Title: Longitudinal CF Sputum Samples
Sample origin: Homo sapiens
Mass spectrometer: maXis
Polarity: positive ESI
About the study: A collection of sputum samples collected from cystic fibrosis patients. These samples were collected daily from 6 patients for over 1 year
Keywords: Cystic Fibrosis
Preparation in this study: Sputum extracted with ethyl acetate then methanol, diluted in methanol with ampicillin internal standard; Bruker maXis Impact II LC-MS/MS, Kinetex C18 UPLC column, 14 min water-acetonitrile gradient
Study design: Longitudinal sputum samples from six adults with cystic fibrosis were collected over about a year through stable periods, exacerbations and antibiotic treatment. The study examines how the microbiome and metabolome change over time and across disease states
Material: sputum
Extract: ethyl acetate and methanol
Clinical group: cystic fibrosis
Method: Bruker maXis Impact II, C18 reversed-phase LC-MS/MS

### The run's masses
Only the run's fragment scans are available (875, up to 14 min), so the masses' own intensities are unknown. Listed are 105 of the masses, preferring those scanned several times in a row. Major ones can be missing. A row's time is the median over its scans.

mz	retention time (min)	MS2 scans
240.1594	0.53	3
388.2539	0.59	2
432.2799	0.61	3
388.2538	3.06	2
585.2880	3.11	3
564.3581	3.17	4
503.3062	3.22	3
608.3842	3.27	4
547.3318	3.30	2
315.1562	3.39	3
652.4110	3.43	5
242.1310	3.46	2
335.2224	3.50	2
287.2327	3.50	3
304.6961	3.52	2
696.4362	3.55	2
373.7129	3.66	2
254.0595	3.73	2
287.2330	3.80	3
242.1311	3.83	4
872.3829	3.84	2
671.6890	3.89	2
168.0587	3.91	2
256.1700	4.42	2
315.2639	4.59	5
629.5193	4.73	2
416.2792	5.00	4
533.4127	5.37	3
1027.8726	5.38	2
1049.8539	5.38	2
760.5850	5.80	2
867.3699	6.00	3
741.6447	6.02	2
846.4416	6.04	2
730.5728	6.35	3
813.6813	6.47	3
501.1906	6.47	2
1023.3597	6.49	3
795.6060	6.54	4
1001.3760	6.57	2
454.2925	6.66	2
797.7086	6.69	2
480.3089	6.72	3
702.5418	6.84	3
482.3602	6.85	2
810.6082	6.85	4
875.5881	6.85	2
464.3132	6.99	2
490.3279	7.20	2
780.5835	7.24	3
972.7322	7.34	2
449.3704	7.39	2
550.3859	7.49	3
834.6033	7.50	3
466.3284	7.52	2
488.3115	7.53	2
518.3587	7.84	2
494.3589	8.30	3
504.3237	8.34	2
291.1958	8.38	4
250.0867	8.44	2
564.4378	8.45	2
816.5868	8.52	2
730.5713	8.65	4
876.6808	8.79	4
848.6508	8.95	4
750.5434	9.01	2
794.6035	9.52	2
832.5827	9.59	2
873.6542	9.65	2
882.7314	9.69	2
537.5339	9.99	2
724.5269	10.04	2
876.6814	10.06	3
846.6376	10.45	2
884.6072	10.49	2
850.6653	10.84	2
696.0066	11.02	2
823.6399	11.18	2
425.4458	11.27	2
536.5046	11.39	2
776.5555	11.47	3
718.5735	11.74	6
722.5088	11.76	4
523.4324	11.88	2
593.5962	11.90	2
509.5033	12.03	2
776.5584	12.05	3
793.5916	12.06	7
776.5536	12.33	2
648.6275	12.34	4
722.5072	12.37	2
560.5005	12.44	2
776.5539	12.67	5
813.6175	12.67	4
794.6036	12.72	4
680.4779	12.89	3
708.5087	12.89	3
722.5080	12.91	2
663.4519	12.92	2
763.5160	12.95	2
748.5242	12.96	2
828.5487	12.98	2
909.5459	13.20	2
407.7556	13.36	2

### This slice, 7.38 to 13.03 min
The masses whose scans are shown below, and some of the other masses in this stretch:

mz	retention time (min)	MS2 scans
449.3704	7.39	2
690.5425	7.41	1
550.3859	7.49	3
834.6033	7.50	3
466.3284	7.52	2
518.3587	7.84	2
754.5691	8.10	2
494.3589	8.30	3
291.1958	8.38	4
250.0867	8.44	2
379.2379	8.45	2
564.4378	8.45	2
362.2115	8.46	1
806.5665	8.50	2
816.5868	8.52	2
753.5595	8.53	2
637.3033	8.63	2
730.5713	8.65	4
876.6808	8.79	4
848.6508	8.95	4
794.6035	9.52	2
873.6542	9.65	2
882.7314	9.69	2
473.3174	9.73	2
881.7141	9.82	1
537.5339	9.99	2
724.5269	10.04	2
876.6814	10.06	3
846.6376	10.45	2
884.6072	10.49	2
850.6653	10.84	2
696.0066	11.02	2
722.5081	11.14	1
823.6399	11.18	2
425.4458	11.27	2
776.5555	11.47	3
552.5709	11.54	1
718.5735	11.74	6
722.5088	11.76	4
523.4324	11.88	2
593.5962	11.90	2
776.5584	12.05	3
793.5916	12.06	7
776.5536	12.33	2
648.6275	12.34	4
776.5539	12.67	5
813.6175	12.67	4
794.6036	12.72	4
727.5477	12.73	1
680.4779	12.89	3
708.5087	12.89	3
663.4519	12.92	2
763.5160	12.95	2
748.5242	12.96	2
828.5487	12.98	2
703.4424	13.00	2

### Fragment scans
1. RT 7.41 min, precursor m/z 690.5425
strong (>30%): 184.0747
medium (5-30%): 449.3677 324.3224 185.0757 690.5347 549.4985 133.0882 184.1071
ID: Likely the lipid PC O-30:1 (C38H76NO7P, [M+H]+).

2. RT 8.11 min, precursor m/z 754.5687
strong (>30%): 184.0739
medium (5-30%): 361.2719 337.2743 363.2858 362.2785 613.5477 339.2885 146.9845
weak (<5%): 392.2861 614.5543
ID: Best ion formula, uncertain: C43H79NO7P+. The selected precursor is its M+2 isotope peak.

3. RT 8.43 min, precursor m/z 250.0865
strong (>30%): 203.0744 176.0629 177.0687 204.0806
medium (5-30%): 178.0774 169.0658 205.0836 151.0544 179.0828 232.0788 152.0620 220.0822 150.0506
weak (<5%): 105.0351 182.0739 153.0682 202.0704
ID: Best ion formula, uncertain: C16H12NO2+. This spectrum alone may not be enough to confirm it.
Assigned peaks:
m/z 105.0351 C7H5O+
m/z 151.0544 C12H7+
m/z 169.0658 C12H9O+
m/z 176.0629 C14H8+•
m/z 203.0744 C15H9N+•

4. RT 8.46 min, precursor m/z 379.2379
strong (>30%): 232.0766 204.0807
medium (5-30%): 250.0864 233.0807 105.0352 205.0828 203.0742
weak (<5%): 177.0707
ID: Best structure, with high confidence: Octocrylene, CCCCC(CC)COC(=O)C(C#N)=C(c1ccccc1)c1ccccc1 (C24H27NO2, [M+NH4]+). Much of the strong signal is not assigned to this ion.

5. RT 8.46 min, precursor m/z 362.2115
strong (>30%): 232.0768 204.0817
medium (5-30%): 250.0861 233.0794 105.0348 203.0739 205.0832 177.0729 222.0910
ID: Elutes with scan 4, and the two masses fit one molecule, C24H27NO2, as [M+NH4]+ there and [M+H]+ here. Level 2: Octocrylene | C24H27NO2 | [M+H]+ | CCCCC(CC)COC(=O)C(C#N)=C(c1ccccc1)c1ccccc1.
Assigned peaks:
m/z 105.0348 C7H5O+
m/z 203.0739 C15H9N+•
m/z 204.0817 C15H10N+ (piece *C(C#N)=C(c1ccccc1)c1ccccc1)
m/z 232.0768 C16H10NO+ (piece *C(=O)C(C#N)=C(c1ccccc1)c1ccccc1)

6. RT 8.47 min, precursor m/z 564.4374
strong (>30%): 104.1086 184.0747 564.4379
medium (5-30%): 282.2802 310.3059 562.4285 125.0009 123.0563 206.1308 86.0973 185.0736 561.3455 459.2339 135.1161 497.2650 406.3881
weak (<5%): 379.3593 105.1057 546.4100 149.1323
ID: Low-mass fragments fit 123.0563 C6H7N2O+, 104.1086 C5H14NO+, 86.0973 C5H12N+. No formula scored well. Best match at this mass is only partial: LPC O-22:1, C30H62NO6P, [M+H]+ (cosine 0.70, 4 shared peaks).

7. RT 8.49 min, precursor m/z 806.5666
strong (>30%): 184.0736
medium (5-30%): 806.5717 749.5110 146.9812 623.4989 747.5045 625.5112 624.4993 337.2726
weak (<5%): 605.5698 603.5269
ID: Likely formula C46H80NO8P ([M+H]+, ion C46H81NO8P+).
Assigned peaks:
m/z 747.5045 C43H72O8P+
m/z 806.5717 C46H81NO8P+ (precursor)

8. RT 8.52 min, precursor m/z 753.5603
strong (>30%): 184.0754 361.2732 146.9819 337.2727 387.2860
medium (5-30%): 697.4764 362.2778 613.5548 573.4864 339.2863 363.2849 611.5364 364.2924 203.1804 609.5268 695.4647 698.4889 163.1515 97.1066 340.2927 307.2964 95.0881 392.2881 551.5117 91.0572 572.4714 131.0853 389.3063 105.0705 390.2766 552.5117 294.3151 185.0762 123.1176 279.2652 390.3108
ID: Best ion formula, uncertain: C43H79NO7P+. The selected precursor is its M+1 isotope peak.

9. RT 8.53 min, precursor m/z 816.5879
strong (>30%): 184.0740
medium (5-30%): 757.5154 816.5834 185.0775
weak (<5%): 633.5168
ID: Best ion formula, uncertain: C46H84NNaO7P+.
Assigned peaks:
m/z 757.5154 C43H75NaO7P+
m/z 816.5834 C46H84NNaO7P+ (precursor)

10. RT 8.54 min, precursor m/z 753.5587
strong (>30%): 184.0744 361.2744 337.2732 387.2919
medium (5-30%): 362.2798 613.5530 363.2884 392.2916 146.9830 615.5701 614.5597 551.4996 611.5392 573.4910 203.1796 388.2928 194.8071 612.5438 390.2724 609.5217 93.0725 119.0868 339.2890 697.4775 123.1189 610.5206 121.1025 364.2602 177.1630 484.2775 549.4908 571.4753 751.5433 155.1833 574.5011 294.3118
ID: Low-mass fragments fit 121.1025 C9H13+, 119.0868 C9H11+. No formula scored well. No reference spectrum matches.

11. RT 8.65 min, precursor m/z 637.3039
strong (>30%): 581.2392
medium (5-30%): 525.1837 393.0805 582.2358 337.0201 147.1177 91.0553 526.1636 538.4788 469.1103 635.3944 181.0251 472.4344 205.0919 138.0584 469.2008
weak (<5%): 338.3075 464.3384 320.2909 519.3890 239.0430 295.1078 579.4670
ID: Best ion formula, uncertain: C23H46N6NaO13+.
Structure candidates for C23H46N6O13 [M+Na]+, most likely first:
Neomycin, NCC1OC(OC2C(CO)OC(OC3C(O)C(N)CC(N)C3OC3OC(CN)C(O)C(O)C3N)C2O)C(N)C(O)C1O: 0.13
something else: 0.87
Assigned peaks:
m/z 91.0553 C7H7+
m/z 147.1177 C11H15+
m/z 205.0919 C4H14N4NaO4+
m/z 464.3384 C22H46N3O7+
m/z 469.2008 C16H34N2NaO12+
m/z 581.2392 C19H38N6NaO13+

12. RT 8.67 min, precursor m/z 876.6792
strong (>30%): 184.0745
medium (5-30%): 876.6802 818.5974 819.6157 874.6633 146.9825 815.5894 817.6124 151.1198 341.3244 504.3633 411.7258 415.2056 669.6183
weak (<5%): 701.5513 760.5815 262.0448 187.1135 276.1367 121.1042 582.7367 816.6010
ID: Tentatively the lipid PC O-44:6 (C52H94NO7P, [M+H]+). A better scan would help confirm this.
Assigned peaks:
m/z 187.1135 C13H15O+
m/z 276.1367 C12H23NO4P+
m/z 341.3244 C25H41+
m/z 415.2056 C24H32O4P+
m/z 504.3633 C30H51NO3P+
m/z 701.5513 C40H78O7P+
m/z 817.6124 C49H86O7P+
m/z 876.6802 C52H95NO7P+ (precursor)

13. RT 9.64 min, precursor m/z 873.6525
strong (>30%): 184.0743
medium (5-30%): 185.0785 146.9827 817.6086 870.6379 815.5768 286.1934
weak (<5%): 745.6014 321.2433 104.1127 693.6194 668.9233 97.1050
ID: Best ion formula, uncertain: C52H91NO7P+. The selected precursor is its M+1 isotope peak.

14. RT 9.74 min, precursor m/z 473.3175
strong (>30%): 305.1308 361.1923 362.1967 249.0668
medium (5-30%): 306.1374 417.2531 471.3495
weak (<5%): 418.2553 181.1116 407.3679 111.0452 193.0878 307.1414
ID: Ion formula C29H46O3P+; adduct and structure open. A better scan would help confirm this.

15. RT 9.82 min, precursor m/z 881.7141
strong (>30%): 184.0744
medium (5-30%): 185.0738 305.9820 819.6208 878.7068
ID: Best ion formula, uncertain: C51H98N2O7P+.

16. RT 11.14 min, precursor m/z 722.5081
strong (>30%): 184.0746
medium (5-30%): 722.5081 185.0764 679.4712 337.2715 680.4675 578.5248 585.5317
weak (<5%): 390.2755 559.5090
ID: Best ion formula, uncertain: C41H73NO7P+. A better scan would help confirm this.
Assigned peaks:
m/z 559.5090 C37H67O3+
m/z 679.4712 C39H68O7P+
m/z 680.4675 C38H67NO7P+
m/z 722.5081 C41H73NO7P+ (precursor)

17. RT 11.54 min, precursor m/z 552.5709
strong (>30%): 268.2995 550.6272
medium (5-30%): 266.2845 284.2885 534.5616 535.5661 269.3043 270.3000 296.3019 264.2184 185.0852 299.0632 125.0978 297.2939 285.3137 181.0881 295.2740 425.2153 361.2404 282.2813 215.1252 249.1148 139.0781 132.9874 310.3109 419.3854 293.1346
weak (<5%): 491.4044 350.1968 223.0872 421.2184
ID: Best ion formula, uncertain: C36H74NO2+.

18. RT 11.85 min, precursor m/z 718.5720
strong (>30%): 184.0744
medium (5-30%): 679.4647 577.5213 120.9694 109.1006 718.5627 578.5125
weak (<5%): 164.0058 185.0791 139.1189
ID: Lipid: PC O-32:1 (C40H80NO7P, [M+H]+).
Assigned peaks:
m/z 120.9694 C2H2O4P+
m/z 577.5213 C37H69O4+

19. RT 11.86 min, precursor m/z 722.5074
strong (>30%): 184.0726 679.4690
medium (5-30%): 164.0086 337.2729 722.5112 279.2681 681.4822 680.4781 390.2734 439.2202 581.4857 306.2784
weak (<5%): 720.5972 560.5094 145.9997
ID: Best ion formula, uncertain: C41H73NO7P+. A better scan would help confirm this.

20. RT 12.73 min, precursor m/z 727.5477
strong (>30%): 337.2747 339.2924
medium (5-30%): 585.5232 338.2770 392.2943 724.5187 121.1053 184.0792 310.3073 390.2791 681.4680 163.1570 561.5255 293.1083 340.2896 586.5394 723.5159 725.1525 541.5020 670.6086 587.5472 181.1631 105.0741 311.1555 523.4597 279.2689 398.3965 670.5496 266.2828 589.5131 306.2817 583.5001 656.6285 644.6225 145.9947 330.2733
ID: Tentatively the lipid PE O-36:4 (C41H76NO7P, [M+H]+). The selected precursor is its M+1 isotope peak.

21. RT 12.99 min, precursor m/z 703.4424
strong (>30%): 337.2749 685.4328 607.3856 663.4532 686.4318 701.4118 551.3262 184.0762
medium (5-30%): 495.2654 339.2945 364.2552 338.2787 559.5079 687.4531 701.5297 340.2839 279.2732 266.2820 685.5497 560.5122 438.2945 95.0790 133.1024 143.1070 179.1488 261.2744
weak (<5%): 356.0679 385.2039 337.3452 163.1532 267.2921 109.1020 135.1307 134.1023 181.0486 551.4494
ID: Low-mass fragments fit 133.1024 C10H13+. Candidate ion formulas, none certain: C41H59N4O6+, score 0.14. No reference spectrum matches.

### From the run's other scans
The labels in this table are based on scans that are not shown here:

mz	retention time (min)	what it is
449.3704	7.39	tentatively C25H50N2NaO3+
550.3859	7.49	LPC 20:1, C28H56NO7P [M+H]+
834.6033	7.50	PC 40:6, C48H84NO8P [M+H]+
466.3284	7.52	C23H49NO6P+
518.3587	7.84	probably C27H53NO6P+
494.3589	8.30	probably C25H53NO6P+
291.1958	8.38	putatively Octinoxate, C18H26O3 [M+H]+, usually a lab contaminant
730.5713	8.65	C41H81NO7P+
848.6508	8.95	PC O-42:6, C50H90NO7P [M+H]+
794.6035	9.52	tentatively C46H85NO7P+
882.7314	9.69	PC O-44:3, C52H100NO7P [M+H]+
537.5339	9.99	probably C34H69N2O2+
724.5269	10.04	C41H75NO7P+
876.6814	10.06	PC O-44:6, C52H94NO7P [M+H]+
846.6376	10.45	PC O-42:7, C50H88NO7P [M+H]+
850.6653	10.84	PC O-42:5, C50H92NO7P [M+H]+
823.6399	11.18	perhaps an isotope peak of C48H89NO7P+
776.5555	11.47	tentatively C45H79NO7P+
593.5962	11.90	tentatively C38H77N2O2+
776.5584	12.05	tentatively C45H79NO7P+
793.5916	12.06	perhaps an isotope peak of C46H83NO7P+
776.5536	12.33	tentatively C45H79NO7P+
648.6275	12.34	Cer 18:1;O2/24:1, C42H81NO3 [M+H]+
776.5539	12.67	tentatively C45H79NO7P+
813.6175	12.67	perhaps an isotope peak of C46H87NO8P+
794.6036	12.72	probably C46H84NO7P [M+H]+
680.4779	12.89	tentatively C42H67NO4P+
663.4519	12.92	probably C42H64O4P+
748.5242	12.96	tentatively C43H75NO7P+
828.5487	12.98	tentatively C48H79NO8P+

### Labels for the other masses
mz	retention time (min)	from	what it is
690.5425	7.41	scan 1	likely PC O-30:1, C38H76NO7P [M+H]+
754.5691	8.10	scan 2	perhaps an isotope peak of C43H79NO7P+
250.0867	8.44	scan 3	tentatively C16H12NO2+
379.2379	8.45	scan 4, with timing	probably [M+NH4]+ of the molecule that gives 362.2115 (putatively Octocrylene), usually a lab contaminant
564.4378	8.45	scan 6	unknown
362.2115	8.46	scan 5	putatively Octocrylene, C24H27NO2 [M+H]+, usually a lab contaminant
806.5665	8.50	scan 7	probably C46H80NO8P [M+H]+
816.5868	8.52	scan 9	tentatively C46H84NNaO7P+
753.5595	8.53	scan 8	perhaps an isotope peak of C43H79NO7P+
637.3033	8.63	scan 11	tentatively C23H46N6NaO13+
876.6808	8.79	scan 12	tentatively PC O-44:6, C52H94NO7P [M+H]+
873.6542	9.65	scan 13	perhaps an isotope peak of C52H91NO7P+
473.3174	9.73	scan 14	probably C29H46O3P+
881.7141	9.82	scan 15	tentatively C51H98N2O7P+
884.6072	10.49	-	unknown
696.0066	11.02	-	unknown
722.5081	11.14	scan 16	tentatively C41H73NO7P+
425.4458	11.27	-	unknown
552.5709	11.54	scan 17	tentatively C36H74NO2+
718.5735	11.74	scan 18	PC O-32:1, C40H80NO7P [M+H]+
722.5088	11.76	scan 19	tentatively C41H73NO7P+
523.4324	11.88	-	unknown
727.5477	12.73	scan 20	perhaps an isotope peak of C41H77NO7P+
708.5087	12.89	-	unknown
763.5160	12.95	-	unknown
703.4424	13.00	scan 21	unknown

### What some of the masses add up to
- At 8.46 min, 2 masses probably come from one molecule, putatively Octocrylene (C24H27NO2), usually a lab contaminant: 362.2115 [M+H]+ and 379.2379 [M+NH4]+.